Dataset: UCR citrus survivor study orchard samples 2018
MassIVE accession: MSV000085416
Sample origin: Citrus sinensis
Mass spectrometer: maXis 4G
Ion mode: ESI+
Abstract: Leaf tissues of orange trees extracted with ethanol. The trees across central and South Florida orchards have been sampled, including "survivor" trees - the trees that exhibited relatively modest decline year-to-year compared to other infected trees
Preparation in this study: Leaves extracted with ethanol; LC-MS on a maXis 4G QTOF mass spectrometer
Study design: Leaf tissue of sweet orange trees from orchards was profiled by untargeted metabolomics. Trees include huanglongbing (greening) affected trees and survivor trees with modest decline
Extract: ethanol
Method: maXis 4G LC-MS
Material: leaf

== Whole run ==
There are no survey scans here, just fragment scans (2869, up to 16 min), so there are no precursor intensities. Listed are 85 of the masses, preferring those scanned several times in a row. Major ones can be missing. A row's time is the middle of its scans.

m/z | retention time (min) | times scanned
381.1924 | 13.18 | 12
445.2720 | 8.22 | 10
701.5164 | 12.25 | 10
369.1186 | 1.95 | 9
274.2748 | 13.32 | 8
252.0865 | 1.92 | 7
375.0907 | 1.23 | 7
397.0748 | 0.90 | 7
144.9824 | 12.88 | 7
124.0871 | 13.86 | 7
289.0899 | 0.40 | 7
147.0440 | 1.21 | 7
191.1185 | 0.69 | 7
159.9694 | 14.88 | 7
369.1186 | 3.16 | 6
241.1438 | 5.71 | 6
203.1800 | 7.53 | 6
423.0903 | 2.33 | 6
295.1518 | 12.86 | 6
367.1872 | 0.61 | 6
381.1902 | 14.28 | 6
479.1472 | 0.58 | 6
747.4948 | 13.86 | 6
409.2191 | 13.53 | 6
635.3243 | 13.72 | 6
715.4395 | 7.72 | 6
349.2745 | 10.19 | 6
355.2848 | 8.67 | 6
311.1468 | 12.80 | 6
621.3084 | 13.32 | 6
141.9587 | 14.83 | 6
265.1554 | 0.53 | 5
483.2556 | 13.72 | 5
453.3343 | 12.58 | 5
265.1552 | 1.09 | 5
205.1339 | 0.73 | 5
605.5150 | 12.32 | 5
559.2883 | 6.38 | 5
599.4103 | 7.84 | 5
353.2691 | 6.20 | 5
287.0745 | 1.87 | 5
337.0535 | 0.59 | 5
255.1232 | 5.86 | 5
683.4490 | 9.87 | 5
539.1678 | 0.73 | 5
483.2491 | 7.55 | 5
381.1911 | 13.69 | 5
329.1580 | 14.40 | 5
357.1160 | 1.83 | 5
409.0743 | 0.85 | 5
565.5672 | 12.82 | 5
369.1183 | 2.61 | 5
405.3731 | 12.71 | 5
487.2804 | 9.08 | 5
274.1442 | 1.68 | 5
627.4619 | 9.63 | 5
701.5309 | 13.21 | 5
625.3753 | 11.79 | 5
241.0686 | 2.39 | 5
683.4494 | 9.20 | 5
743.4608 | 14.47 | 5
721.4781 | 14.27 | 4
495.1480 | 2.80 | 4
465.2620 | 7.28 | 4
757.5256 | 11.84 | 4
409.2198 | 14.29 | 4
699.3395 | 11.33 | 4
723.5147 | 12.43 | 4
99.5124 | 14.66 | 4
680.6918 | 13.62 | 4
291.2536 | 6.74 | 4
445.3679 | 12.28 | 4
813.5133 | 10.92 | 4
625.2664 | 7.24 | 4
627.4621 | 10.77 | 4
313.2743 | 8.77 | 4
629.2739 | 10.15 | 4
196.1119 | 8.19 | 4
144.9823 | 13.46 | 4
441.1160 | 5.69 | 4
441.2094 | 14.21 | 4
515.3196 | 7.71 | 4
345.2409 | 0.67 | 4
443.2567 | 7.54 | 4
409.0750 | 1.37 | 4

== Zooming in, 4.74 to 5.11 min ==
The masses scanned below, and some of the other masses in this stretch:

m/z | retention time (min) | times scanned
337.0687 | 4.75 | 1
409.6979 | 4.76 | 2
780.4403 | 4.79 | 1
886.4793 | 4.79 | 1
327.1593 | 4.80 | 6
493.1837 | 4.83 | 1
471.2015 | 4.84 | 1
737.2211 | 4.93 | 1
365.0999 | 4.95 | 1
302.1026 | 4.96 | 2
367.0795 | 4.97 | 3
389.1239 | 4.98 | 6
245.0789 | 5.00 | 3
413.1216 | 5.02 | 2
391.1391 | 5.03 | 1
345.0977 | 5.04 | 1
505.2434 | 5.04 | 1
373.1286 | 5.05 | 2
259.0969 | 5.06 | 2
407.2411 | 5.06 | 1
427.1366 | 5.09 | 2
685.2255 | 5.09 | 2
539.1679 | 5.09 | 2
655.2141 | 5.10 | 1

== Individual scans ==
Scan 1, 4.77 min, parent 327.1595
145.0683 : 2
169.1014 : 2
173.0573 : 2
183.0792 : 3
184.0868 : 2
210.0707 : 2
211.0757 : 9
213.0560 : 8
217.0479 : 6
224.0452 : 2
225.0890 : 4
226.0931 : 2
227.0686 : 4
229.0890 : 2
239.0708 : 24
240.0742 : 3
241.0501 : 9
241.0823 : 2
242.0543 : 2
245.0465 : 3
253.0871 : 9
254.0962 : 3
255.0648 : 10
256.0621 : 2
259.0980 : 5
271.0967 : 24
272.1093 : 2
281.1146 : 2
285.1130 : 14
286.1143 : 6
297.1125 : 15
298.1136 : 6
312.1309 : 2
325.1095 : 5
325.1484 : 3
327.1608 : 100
Likely formula C20H22O4 ([M+H]+, ion C20H23O4+). Confidence 0.96.
Peaks: 169.1014 C13H13+ (C7H10O4 lost); 211.0757 C14H11O2+ (C6H12O2 lost); 239.0708 C15H11O3+ (C5H12O lost); 241.0501 C14H9O4+ (C6H14 lost); 253.0871 C16H13O3+ (C4H10O lost); 255.0648 C15H11O4+ (C5H12 lost); 271.0967 C16H15O4+ (C4H8 lost); 285.1130 C17H17O4+ (C3H6 lost); 297.1125 C18H17O4+ (C2H6 lost); 327.1608 C20H23O4+ (precursor)
Ranked candidates for C20H22O4 [M+H]+: 0.29 Dentatin, C=CC(C)(C)c1c2c(c(OC)c3ccc(=O)oc13)C=CC(C)(C)O2; 0.17 C=CC(C)(C)c1c(OC)c2c(c3ccc(=O)oc13)OC(C)(C)C=C2; 0.54 something else

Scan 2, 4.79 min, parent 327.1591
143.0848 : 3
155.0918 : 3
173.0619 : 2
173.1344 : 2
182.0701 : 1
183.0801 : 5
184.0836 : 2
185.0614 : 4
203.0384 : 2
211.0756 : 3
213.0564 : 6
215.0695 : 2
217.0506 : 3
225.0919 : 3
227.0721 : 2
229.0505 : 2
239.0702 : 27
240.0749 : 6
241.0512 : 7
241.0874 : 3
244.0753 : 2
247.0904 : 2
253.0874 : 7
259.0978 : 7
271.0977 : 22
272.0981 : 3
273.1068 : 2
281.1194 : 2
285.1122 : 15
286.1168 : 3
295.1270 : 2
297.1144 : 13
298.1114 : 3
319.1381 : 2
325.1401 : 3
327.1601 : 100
Likely formula C20H22O4 ([M+H]+, ion C20H23O4+). Confidence 0.96.
Peaks: 143.0848 C11H11+ (C9H12O4 lost); 183.0801 C13H11O+ (C7H12O3 lost); 211.0756 C14H11O2+ (C6H12O2 lost); 215.0695 C13H11O3+ (C7H12O lost); 217.0506 C12H9O4+ (C8H14 lost); 225.0919 C15H13O2+ (C5H10O2 lost); 229.0505 C13H9O4+ (C7H14 lost); 239.0702 C15H11O3+ (C5H12O lost); 271.0977 C16H15O4+ (C4H8 lost); 285.1122 C17H17O4+ (C3H6 lost); 327.1601 C20H23O4+ (precursor)
Ranked candidates for C20H22O4 [M+H]+: 0.29 Dentatin, C=CC(C)(C)c1c2c(c(OC)c3ccc(=O)oc13)C=CC(C)(C)O2; 0.17 C=CC(C)(C)c1c(OC)c2c(c3ccc(=O)oc13)OC(C)(C)C=C2; 0.54 something else

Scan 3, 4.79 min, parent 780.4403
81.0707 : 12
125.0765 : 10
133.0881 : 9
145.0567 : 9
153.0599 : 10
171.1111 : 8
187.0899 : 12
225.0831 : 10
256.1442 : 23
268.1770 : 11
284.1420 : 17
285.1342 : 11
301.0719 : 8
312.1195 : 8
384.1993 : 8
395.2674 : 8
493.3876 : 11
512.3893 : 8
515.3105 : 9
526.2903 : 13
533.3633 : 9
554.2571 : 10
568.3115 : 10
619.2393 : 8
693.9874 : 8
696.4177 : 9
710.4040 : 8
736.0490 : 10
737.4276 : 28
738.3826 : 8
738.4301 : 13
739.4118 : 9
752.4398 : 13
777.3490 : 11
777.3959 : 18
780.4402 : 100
The ion is C39H58N9O8+. This scan alone may not settle the call. Confidence 0.94.
Peaks: 81.0707 C6H9+; 225.0831 C5H13N4O6+; 256.1442 C15H18N3O+; 268.1770 C12H22N5O2+; 384.1993 C15H26N7O5+; 395.2674 C21H31N8+; 696.4177 C35H54N9O6+ (C4H4O2 lost); 739.4118 C37H55N8O8+ (C2H3N lost); 780.4402 C39H58N9O8+ (precursor)

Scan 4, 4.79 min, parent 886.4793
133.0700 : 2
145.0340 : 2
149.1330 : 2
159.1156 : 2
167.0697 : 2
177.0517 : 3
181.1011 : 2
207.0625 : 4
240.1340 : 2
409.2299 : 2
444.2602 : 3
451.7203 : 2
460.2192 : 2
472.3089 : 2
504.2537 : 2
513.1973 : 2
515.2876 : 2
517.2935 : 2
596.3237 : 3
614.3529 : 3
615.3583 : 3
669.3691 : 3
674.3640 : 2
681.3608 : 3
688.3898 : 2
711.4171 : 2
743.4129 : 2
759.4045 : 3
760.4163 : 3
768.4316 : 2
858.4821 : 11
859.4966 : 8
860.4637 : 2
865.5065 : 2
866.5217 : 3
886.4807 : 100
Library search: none. No formula scored well. Neutral losses: CO to 858.4821. By mass alone: 149.1330 C11H17+.

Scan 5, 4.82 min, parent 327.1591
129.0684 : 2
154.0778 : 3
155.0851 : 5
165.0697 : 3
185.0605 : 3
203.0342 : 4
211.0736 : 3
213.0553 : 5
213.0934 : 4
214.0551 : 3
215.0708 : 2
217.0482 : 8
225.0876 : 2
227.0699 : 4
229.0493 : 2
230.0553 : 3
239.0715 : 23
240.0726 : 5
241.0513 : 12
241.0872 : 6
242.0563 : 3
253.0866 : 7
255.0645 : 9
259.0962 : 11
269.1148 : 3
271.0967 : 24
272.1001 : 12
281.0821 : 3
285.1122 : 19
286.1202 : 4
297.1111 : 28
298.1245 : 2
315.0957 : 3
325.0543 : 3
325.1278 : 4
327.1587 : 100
Likely formula C20H22O4 ([M+H]+, ion C20H23O4+).

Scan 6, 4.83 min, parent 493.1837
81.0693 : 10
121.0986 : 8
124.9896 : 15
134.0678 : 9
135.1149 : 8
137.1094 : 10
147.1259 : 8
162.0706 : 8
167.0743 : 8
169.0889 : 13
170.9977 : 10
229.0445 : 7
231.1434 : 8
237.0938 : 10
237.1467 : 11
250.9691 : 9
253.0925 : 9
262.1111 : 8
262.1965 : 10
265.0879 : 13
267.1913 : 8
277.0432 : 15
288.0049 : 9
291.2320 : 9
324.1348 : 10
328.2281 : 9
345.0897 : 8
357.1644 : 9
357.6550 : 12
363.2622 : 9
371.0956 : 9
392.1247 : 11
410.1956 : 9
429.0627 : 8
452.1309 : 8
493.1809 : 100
Best ion formula, uncertain: C26H30NaO8+. This scan alone may not settle the call.

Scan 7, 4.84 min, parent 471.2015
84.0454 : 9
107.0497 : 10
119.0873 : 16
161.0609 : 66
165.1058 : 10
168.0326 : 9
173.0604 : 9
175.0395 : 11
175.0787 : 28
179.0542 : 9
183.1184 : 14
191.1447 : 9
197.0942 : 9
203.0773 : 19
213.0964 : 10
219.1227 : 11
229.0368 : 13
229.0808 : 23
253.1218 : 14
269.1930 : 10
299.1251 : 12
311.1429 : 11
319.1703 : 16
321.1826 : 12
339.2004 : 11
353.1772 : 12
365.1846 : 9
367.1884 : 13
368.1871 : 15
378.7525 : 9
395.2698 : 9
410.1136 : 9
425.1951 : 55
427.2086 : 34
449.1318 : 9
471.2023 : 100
The ion is C26H31O8+.

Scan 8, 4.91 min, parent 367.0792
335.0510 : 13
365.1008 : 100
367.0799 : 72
Best ion formula, uncertain: C18H16NaO7+. This scan alone may not settle the call. Some main peaks are unassigned, so the spectrum may be mixed.

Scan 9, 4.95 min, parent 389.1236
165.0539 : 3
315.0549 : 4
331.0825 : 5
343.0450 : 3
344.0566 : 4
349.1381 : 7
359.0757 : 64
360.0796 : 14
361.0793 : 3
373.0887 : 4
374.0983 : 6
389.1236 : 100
Likely formula C20H20O8 ([M+H]+, ion C20H21O8+). This scan alone may not settle the call. Confidence 0.85.
Peaks: 165.0539 C9H9O3+; 331.0825 C17H15O7+ (C3H6O lost); 359.0757 C18H15O8+ (C2H6 lost); 389.1236 C20H21O8+ (precursor)

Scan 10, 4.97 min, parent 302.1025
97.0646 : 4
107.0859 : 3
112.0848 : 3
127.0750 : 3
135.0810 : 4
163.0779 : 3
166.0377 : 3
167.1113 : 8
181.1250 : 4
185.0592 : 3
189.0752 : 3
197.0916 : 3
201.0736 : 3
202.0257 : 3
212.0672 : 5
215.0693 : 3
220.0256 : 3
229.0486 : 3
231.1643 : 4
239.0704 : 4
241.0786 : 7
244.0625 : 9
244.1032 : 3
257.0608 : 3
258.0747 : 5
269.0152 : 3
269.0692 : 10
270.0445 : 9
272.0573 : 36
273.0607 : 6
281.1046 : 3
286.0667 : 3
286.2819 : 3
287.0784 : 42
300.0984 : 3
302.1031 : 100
Likely formula C16H15NO5 ([M+H]+, ion C16H16NO5+).

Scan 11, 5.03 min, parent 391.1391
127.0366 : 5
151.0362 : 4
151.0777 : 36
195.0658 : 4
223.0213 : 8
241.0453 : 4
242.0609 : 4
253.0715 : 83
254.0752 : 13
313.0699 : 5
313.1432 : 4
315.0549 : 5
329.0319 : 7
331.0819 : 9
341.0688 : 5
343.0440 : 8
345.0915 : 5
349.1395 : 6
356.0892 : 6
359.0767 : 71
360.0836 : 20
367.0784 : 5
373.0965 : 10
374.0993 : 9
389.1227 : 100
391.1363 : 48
Likely formula C20H22O8 ([M+H]+, ion C20H23O8+).

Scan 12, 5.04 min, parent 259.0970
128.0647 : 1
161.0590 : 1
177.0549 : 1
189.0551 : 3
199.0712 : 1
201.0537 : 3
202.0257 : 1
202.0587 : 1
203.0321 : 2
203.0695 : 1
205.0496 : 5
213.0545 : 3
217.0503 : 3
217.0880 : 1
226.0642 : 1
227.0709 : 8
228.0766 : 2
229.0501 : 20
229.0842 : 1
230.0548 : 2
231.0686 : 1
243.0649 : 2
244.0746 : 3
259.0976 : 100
Likely formula C15H14O4 ([M+H]+, ion C15H15O4+). Confidence 0.91.
Peaks: 161.0590 C10H9O2+ (C5H6O2 lost); 177.0549 C10H9O3+ (C5H6O lost); 189.0551 C11H9O3+ (C4H6O lost); 203.0695 C12H11O3+ (C3H4O lost); 205.0496 C11H9O4+ (C4H6 lost); 213.0545 C13H9O3+ (C2H6O lost); 217.0503 C12H9O4+ (C3H6 lost); 227.0709 C14H11O3+ (CH4O lost); 229.0501 C13H9O4+ (C2H6 lost); 243.0649 C14H11O4+ (CH4 lost); 259.0976 C15H15O4+ (precursor)
Ranked candidates for C15H14O4 [M+H]+: 0.24 Xanthoxyletin, COc1c2c(cc3oc(=O)ccc13)OC(C)(C)C=C2; 0.07 5-Methoxyseselin, COc1cc2c(c3oc(=O)ccc13)C=CC(C)(C)O2; 0.69 something else

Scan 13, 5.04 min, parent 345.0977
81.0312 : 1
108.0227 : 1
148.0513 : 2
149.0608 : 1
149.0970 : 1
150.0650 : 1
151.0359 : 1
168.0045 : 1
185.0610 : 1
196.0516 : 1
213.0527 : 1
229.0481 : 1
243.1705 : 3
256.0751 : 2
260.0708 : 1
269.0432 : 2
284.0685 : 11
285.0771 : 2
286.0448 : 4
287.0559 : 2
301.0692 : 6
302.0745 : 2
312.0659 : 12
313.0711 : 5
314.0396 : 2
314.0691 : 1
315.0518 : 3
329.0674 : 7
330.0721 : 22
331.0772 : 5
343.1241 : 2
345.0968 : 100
The ion is C18H17O7+. This scan alone may not settle the call.

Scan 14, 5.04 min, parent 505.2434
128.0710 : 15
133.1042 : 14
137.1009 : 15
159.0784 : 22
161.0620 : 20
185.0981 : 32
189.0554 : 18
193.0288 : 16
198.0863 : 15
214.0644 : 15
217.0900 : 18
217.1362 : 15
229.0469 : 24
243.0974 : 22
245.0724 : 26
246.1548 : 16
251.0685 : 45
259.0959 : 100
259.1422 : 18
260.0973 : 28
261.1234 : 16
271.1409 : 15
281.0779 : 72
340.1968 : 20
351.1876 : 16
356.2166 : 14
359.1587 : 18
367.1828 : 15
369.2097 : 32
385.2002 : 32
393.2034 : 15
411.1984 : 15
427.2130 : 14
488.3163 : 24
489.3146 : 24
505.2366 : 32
The ion is C27H37O9+. This scan alone may not settle the call. Some main peaks are unassigned, so the spectrum may be mixed.

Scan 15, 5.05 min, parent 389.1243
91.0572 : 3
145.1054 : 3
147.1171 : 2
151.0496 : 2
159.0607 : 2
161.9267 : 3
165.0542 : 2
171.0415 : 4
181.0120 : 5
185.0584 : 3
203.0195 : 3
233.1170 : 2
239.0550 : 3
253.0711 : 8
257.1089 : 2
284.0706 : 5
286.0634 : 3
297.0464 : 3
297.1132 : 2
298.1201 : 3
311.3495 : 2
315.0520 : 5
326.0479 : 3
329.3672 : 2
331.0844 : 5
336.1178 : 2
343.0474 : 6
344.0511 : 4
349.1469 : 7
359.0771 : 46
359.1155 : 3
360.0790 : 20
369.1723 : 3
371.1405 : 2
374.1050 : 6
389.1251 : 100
Likely formula C20H20O8 ([M+H]+, ion C20H21O8+).

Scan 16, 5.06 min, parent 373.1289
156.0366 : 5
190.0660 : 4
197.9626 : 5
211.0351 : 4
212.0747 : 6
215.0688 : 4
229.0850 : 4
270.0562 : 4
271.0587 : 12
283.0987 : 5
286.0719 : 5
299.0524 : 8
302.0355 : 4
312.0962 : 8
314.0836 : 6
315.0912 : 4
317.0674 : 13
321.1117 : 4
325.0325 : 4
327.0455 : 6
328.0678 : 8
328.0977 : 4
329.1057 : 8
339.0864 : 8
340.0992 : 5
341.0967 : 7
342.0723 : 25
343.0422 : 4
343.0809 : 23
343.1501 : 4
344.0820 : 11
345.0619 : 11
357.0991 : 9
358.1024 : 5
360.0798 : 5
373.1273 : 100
Likely formula C20H20O7 ([M+H]+, ion C20H21O7+).

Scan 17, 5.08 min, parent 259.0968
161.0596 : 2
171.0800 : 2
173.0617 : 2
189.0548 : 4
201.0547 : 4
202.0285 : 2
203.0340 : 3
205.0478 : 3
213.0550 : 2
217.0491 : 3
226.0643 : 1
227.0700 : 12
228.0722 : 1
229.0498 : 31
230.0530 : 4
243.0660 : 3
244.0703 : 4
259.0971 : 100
The ion is C15H15O4+. Confidence 1.00.
Peaks: 161.0596 C10H9O2+ (C5H6O2 lost); 171.0800 C12H11O+ (C3H4O3 lost); 189.0548 C11H9O3+ (C4H6O lost); 201.0547 C12H9O3+ (C3H6O lost); 203.0340 C11H7O4+ (C4H8 lost); 213.0550 C13H9O3+ (C2H6O lost); 217.0491 C12H9O4+ (C3H6 lost); 227.0700 C14H11O3+ (CH4O lost); 229.0498 C13H9O4+ (C2H6 lost); 243.0660 C14H11O4+ (CH4 lost); 259.0971 C15H15O4+ (precursor)

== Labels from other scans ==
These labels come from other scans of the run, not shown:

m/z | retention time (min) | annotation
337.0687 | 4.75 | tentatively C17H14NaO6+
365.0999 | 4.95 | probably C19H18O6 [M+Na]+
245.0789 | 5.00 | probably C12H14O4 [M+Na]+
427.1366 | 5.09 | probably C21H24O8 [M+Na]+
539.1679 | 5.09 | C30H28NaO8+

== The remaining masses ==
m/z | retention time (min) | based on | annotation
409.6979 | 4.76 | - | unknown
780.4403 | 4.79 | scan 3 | probably C39H58N9O8+
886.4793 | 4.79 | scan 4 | unknown
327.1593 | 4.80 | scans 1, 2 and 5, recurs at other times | probably C20H22O4 [M+H]+ (perhaps background, or a peak's tail)
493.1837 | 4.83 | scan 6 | tentatively C26H30NaO8+
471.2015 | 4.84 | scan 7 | probably C26H31O8+
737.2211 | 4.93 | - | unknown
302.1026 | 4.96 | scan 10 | probably C16H15NO5 [M+H]+
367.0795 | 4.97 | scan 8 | tentatively C18H16NaO7+ (the spectrum may be mixed)
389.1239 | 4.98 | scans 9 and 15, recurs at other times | probably C20H20O8 [M+H]+ (perhaps background, or a peak's tail)
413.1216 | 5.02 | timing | probably [M+Na]+ of the molecule that gives 391.1391 (C20H22O8)
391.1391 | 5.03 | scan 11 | probably C20H22O8 [M+H]+
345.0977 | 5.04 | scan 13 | probably C18H17O7+
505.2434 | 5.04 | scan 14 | probably C27H37O9+ (the spectrum may be mixed)
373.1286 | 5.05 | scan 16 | probably C20H20O7 [M+H]+
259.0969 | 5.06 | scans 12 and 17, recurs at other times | probably C15H14O4 [M+H]+ (perhaps background, or a peak's tail)
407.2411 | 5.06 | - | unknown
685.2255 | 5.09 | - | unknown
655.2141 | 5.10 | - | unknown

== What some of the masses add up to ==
- At 5.03 min, 2 masses probably come from one molecule, C20H22O8: 391.1391 [M+H]+ and 413.1216 [M+Na]+.